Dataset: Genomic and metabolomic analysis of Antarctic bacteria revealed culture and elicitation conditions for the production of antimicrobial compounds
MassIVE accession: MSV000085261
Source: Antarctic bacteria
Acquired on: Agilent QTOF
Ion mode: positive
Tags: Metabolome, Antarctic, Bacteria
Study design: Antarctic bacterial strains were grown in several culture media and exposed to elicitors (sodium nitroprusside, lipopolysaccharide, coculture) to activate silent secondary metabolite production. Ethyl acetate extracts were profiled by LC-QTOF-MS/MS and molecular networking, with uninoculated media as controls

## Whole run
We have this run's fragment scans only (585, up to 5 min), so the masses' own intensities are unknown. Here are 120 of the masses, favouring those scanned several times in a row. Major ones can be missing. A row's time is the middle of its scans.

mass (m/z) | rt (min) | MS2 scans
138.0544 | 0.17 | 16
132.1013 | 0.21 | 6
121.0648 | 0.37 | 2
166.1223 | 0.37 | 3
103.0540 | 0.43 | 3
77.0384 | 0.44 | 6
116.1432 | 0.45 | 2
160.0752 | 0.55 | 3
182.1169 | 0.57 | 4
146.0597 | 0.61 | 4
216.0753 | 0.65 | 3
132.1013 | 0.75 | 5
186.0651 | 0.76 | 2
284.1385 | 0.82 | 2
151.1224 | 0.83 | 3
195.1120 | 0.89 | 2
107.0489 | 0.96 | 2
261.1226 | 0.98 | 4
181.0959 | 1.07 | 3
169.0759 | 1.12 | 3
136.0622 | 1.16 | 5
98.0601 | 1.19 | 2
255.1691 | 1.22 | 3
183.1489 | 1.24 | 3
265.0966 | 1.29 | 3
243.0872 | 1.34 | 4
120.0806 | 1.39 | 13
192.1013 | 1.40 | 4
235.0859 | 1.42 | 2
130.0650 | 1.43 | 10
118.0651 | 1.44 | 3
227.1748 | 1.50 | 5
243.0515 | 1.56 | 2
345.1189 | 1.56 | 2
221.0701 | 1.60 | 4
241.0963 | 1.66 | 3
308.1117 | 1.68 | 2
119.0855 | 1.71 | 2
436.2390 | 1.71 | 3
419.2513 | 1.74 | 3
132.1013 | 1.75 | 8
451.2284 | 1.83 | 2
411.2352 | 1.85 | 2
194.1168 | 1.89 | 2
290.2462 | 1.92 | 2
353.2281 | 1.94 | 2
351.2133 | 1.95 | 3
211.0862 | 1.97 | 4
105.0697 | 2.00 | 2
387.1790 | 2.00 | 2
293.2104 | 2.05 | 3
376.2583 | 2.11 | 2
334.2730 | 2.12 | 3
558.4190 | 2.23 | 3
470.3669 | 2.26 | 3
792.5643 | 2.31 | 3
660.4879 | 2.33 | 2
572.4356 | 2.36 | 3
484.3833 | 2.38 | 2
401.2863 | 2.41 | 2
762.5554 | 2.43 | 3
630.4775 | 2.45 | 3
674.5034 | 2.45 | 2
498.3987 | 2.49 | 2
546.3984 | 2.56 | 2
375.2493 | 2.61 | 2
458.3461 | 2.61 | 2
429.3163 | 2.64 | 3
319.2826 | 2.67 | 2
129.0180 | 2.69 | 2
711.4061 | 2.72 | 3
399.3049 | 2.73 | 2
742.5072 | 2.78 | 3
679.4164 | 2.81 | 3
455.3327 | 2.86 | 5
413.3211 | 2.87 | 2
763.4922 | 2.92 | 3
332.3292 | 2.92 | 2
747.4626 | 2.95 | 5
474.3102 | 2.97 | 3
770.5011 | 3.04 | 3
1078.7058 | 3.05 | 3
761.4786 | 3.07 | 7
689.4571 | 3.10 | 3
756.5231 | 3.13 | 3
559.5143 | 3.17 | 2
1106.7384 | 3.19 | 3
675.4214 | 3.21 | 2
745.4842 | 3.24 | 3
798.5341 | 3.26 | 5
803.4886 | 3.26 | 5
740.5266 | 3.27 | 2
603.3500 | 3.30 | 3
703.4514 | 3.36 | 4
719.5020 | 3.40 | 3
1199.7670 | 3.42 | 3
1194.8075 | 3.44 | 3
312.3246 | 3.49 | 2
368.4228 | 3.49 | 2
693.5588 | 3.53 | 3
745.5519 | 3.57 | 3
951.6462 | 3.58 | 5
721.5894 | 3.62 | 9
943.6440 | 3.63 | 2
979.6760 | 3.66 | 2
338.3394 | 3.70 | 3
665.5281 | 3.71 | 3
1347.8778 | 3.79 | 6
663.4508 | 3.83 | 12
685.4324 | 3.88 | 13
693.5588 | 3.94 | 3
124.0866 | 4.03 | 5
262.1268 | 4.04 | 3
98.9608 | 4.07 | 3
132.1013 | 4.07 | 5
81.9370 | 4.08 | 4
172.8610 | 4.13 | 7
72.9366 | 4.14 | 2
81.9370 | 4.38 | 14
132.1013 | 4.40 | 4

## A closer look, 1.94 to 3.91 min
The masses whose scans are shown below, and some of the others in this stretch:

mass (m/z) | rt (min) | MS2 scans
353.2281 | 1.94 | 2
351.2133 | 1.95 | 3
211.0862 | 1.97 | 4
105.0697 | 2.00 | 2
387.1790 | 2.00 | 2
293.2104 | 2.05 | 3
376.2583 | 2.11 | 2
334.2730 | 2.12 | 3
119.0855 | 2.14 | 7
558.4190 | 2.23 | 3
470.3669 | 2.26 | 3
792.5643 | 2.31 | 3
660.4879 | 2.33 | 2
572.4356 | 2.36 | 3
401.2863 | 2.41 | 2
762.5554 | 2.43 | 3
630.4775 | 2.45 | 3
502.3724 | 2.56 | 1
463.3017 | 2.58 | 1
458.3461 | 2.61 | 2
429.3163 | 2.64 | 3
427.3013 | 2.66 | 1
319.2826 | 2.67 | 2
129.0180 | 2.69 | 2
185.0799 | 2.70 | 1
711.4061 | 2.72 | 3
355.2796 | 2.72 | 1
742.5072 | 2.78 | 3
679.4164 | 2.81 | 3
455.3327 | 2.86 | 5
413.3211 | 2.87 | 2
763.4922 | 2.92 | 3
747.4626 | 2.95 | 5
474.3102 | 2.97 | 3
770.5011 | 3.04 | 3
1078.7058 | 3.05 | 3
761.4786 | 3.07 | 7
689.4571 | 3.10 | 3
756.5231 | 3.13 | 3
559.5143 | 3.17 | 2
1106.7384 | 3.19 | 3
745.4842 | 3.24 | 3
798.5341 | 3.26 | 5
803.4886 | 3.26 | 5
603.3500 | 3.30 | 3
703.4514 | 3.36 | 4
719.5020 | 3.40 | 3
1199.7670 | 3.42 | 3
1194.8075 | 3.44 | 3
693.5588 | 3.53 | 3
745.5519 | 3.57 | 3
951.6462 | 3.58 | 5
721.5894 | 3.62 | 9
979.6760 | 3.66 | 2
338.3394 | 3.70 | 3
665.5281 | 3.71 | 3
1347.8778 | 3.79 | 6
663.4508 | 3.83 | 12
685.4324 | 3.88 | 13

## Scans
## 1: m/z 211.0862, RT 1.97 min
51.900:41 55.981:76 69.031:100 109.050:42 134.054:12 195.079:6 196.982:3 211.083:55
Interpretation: The ion is C13H11N2O+. This scan alone may not settle the call.

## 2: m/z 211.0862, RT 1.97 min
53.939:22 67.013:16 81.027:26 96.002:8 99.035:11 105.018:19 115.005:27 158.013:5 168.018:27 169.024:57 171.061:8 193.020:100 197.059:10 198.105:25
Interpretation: The ion is C13H11N2O+. This scan alone may not settle the call. Some main peaks are unassigned, so the spectrum may be mixed.

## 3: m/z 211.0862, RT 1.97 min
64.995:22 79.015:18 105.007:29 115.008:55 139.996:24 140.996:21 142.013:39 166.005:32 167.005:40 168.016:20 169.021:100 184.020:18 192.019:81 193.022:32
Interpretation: The ion is C13H11N2O+. This scan alone may not settle the call. Some main peaks are unassigned, so the spectrum may be mixed.

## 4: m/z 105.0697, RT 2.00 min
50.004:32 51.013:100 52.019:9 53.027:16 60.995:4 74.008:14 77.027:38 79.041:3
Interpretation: Best ion formula, uncertain: C8H9+. Some main peaks are unassigned, so the spectrum may be mixed.

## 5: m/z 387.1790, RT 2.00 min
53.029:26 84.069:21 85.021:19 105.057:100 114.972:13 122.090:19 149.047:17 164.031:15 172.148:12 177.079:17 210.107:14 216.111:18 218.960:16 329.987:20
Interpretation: Best ion formula, uncertain: C22H27O6+. This scan alone may not settle the call. Some main peaks are unassigned, so the spectrum may be mixed.

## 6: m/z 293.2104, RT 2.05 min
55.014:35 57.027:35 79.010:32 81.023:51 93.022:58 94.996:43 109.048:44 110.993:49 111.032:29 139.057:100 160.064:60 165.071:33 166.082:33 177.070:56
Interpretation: The ion is C18H29O3+. This scan alone may not settle the call. Some main peaks are unassigned, so the spectrum may be mixed.

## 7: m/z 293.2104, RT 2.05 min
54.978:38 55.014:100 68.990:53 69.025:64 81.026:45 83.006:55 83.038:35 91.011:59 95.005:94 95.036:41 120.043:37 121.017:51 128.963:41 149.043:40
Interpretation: The ion is C18H29O3+. This scan alone may not settle the call. Some main peaks are unassigned, so the spectrum may be mixed.

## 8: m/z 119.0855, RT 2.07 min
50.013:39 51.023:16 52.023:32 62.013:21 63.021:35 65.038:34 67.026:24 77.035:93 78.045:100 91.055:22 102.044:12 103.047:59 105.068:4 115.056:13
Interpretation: Best ion formula, uncertain: C9H11+. Some main peaks are unassigned, so the spectrum may be mixed.

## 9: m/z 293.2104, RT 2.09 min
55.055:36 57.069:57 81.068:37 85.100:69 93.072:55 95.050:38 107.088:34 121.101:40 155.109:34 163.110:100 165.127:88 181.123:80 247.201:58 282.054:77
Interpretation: The ion is C18H29O3+.

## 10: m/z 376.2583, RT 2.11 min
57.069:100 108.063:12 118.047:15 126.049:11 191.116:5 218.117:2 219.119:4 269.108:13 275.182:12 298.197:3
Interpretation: [M+H]+ of C21H33N3O3; best candidate, uncertain: CC(C)(C)C(=O)Nc1cc(NC(=O)C(C)(C)C)cc(NC(=O)C(C)(C)C)c1. This scan alone may not settle the call. Estimated probability 0.60.
Chance of each structure for C21H33N3O3 [M+H]+: CC(C)(C)C(=O)Nc1cc(NC(=O)C(C)(C)C)cc(NC(=O)C(C)(C)C)c1: 0.60 | not listed: 0.40
Peak assignments: 191.116 C11H15N2O+ | 57.069 C4H9+

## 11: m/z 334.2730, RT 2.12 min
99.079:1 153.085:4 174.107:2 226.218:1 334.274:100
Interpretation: Best ion formula, uncertain: C21H36NO2+.

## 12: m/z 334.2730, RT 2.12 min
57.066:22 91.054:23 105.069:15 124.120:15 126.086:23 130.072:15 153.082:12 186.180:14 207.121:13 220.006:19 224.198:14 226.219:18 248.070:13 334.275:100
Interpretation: Best ion formula, uncertain: C21H36NO2+. Some main peaks are unassigned, so the spectrum may be mixed.

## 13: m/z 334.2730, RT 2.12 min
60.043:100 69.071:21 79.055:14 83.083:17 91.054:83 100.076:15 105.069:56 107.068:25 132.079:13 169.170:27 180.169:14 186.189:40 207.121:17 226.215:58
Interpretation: Best ion formula, uncertain: C21H36NO2+. Estimated probability 0.83.
Peak assignments: 226.215 C14H28NO+ | 132.079 C9H10N+ | 105.069 C8H9+ | 100.076 C5H10NO+ | 91.054 C7H7+ | 79.055 C6H7+ | 69.071 C5H9+ | 60.043 C2H6NO+

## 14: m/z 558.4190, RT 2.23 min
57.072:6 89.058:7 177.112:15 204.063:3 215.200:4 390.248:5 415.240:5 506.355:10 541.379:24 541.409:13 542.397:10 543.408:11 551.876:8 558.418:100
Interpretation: Best ion formula, uncertain: C27H60NO10+. This scan alone may not settle the call.

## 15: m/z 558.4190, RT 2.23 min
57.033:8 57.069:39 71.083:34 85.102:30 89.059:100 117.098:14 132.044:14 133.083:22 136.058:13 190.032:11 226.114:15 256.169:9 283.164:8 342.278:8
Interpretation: Likely formula C27H56O10 ([M+NH4]+, ion C27H60NO10+). Estimated probability 0.75.
Chance of each structure for C27H56O10 [M+NH4]+: CCCCCCCCCOCCOCCOCCOCCOCCOCCOCCOCCOCCO: 0.48 | CCCCCCCCCC(O)COCCOCCOCCOCCOCCOCCOCCOCCO: 0.05 | not listed: 0.47
Peak assignments: 256.169 C17H22NO+ | 190.032 C6H8NO6+ | 89.059 C4H9O2+ | 85.102 C6H13+ | 57.069 C4H9+ | 57.033 C3H5O+

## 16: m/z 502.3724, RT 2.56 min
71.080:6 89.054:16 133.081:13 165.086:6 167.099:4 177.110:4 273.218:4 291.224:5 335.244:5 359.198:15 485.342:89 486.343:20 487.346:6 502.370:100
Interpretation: Likely formula C27H48O7 ([M+NH4]+, ion C27H52NO7+). This scan alone may not settle the call. Estimated probability 0.79.
Chance of each structure for C27H48O7 [M+NH4]+: CCCCCCC(C)(C)c1ccc(OCCOCCOCCOCCOCCOCCO)cc1: 0.36 | not listed: 0.64
Peak assignments: 502.370 C27H52NO7+ (precursor) | 485.342 C27H49O7+ loss of NH3 | 335.244 C17H35O6+ | 273.218 C19H29O+

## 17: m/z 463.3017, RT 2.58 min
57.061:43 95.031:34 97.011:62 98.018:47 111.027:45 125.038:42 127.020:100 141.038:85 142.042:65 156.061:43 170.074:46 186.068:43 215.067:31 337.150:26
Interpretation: Best ion formula, uncertain: C25H44NaO6+. This scan alone may not settle the call.

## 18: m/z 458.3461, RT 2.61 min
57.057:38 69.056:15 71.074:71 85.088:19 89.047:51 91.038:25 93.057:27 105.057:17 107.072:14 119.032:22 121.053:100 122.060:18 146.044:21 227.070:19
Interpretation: Formula candidates: C25H48NO6+ 0.54. Assuming C25H48NO6+: assigned product ions: 146.044 C5H8NO4+, 122.060 C7H8NO+, 119.032 C4H7O4+, 91.038 C3H7O3+.

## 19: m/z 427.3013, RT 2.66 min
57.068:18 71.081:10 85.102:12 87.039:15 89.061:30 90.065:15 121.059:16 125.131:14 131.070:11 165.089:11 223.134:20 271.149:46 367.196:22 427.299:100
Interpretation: Small ions: 125.131 C9H17+, 85.102 C6H13+, 57.068 C4H9+.

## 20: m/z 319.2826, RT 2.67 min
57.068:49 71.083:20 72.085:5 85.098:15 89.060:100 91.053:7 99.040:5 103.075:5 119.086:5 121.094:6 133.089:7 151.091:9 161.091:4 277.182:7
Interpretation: Likely formula C18H38O4 ([M+H]+, ion C18H39O4+). This scan alone may not settle the call. Estimated probability 0.79.
Chance of each structure for C18H38O4 [M+H]+: Triethylene Glycol Monododecyl Ether, CCCCCCCCCCCCOCCOCCOCCO: 0.20 | 2-[2-[2-(4-methylundecoxy)ethoxy]ethoxy]ethanol, CCCCCCCC(C)CCCOCCOCCOCCO: 0.03 | not listed: 0.77
Peak assignments: 119.086 C9H11+ | 103.075 C5H11O2+ | 91.053 C7H7+

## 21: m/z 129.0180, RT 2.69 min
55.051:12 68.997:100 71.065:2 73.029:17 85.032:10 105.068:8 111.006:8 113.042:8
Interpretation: Likely formula C5H4O4 ([M+H]+, ion C5H5O4+). Estimated probability 0.86.
Peak assignments: 111.006 C5H3O3+ loss of H2O | 73.029 C3H5O2+ loss of C2O2 | 68.997 C3HO2+ loss of C2H4O2

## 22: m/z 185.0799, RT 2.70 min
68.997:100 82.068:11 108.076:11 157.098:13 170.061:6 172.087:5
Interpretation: Best ion formula, uncertain: C9H13O4+. Estimated probability 0.74.
Chance of each structure for C9H12O4 [M+H]+: 5-(1-hydroxypropan-2-yl)-4-methoxypyran-2-one, COc1cc(=O)occ1C(C)CO: 0.10 | dicyclopropyl propanedioate, O=C(CC(=O)OC1CC1)OC1CC1: 0.03 | not listed: 0.87
Peak assignments: 68.997 C3HO2+

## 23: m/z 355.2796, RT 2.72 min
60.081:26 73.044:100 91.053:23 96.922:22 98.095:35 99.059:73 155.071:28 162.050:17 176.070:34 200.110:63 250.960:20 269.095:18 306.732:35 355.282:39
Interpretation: Likely siloxane background ion. This scan alone may not settle the call. Estimated probability 0.93.

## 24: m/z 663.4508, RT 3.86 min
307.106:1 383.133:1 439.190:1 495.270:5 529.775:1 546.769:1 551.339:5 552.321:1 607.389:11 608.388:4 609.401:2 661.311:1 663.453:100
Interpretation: [M+H]+ of C42H63O4P; a weak lead is Tris(2,4-di-tert-butylphenyl)phosphate, CC(C)(C)c1ccc(OP(=O)(Oc2ccc(C(C)(C)C)cc2C(C)(C)C)Oc2ccc(C(C)(C)C)cc2C(C)(C)C)c(C(C)(C)C)c1 or something close to it.

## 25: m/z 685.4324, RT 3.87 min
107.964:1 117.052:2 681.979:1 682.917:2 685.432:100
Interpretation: Appears at about the same time as scan 24, and together they fit one molecule, C42H63O4P, as [M+H]+ there and [M+Na]+ here. Without that clue: Likely siloxane background ion. This scan alone may not settle the call. Estimated probability 0.93.

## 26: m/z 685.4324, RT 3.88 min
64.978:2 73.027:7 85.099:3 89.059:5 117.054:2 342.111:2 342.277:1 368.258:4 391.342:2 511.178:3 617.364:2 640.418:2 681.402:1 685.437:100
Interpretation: Elutes with scan 24, and the two masses fit one molecule, C42H63O4P, as [M+H]+ there and [M+Na]+ here. The ion is then C42H63NaO4P+.

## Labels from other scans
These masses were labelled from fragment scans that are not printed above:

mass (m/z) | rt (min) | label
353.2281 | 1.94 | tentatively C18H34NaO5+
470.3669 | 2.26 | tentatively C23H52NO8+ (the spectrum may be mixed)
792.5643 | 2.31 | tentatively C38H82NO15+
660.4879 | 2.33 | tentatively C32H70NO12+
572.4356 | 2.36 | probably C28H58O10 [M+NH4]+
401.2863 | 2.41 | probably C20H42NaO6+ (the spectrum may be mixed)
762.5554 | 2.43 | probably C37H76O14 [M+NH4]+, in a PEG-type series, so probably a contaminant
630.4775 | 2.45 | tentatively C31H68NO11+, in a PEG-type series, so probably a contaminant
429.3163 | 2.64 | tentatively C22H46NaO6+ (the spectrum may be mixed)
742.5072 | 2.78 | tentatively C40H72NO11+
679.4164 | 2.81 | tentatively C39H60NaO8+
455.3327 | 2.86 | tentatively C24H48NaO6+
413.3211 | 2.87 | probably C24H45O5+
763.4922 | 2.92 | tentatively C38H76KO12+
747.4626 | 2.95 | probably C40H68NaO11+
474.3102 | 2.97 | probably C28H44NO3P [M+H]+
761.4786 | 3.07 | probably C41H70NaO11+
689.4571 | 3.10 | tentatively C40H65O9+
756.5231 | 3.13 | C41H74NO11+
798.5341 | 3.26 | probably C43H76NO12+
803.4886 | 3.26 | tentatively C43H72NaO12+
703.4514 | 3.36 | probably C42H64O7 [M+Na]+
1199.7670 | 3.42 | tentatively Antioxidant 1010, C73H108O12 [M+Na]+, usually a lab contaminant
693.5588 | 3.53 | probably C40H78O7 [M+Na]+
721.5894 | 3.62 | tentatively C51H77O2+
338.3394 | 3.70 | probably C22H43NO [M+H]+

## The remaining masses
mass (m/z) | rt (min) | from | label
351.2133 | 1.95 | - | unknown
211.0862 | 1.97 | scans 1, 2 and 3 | probably C13H11N2O+
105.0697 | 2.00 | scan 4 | tentatively C8H9+ (the spectrum may be mixed)
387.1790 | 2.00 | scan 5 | tentatively C22H27O6+ (the spectrum may be mixed)
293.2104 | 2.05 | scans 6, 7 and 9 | probably C18H29O3+ (the spectrum may be mixed)
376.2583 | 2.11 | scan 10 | tentatively CC(C)(C)C(=O)Nc1cc(NC(=O)C(C)(C)C)cc(NC(=O)C(C)(C)C)c1, C21H33N3O3 [M+H]+, usually a lab contaminant
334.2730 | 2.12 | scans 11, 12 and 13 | tentatively C21H36NO2+
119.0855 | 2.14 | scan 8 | tentatively C9H11+ (the spectrum may be mixed)
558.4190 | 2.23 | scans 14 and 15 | probably C27H56O10 [M+NH4]+
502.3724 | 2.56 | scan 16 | probably C27H48O7 [M+NH4]+, in a PEG-type series, so probably a contaminant
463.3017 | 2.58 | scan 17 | tentatively C25H44NaO6+
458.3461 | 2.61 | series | probably a PEG-type polymer or detergent, one of a series 44.026 Da apart in neutral mass
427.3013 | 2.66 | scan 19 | unknown
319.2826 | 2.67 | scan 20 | probably C18H38O4 [M+H]+
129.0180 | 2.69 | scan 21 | probably C5H4O4 [M+H]+
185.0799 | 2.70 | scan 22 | tentatively C9H13O4+
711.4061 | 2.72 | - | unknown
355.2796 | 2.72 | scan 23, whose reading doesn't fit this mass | unknown
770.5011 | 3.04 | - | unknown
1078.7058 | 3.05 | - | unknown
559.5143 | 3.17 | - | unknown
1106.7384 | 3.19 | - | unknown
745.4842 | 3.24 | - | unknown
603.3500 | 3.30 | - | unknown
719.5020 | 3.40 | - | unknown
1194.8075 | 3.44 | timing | probably [M+NH4]+ of the molecule that gives 1199.7670 (tentatively Antioxidant 1010), usually a lab contaminant
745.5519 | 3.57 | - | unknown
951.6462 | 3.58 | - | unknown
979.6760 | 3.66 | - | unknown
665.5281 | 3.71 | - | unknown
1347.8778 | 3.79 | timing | probably [2M+Na]+ of the molecule that gives 663.4508 (tentatively Tris(2,4-di-tert-butylphenyl)phosphate or an isomer), usually a lab contaminant
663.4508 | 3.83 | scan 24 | tentatively Tris(2,4-di-tert-butylphenyl)phosphate or an isomer, C42H63O4P [M+H]+, usually a lab contaminant
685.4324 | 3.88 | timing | probably [M+Na]+ of the molecule that gives 663.4508 (tentatively Tris(2,4-di-tert-butylphenyl)phosphate or an isomer), usually a lab contaminant

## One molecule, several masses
- At 3.42 min, 2 masses probably come from one molecule, tentatively Antioxidant 1010 (C73H108O12), usually a lab contaminant: 1199.7670 [M+Na]+ and 1194.8075 [M+NH4]+.
- At 3.83 min, 3 masses probably come from one molecule, tentatively Tris(2,4-di-tert-butylphenyl)phosphate or an isomer (C42H63O4P), usually a lab contaminant: 663.4508 [M+H]+, 685.4324 [M+Na]+ and 1347.8778 [2M+Na]+.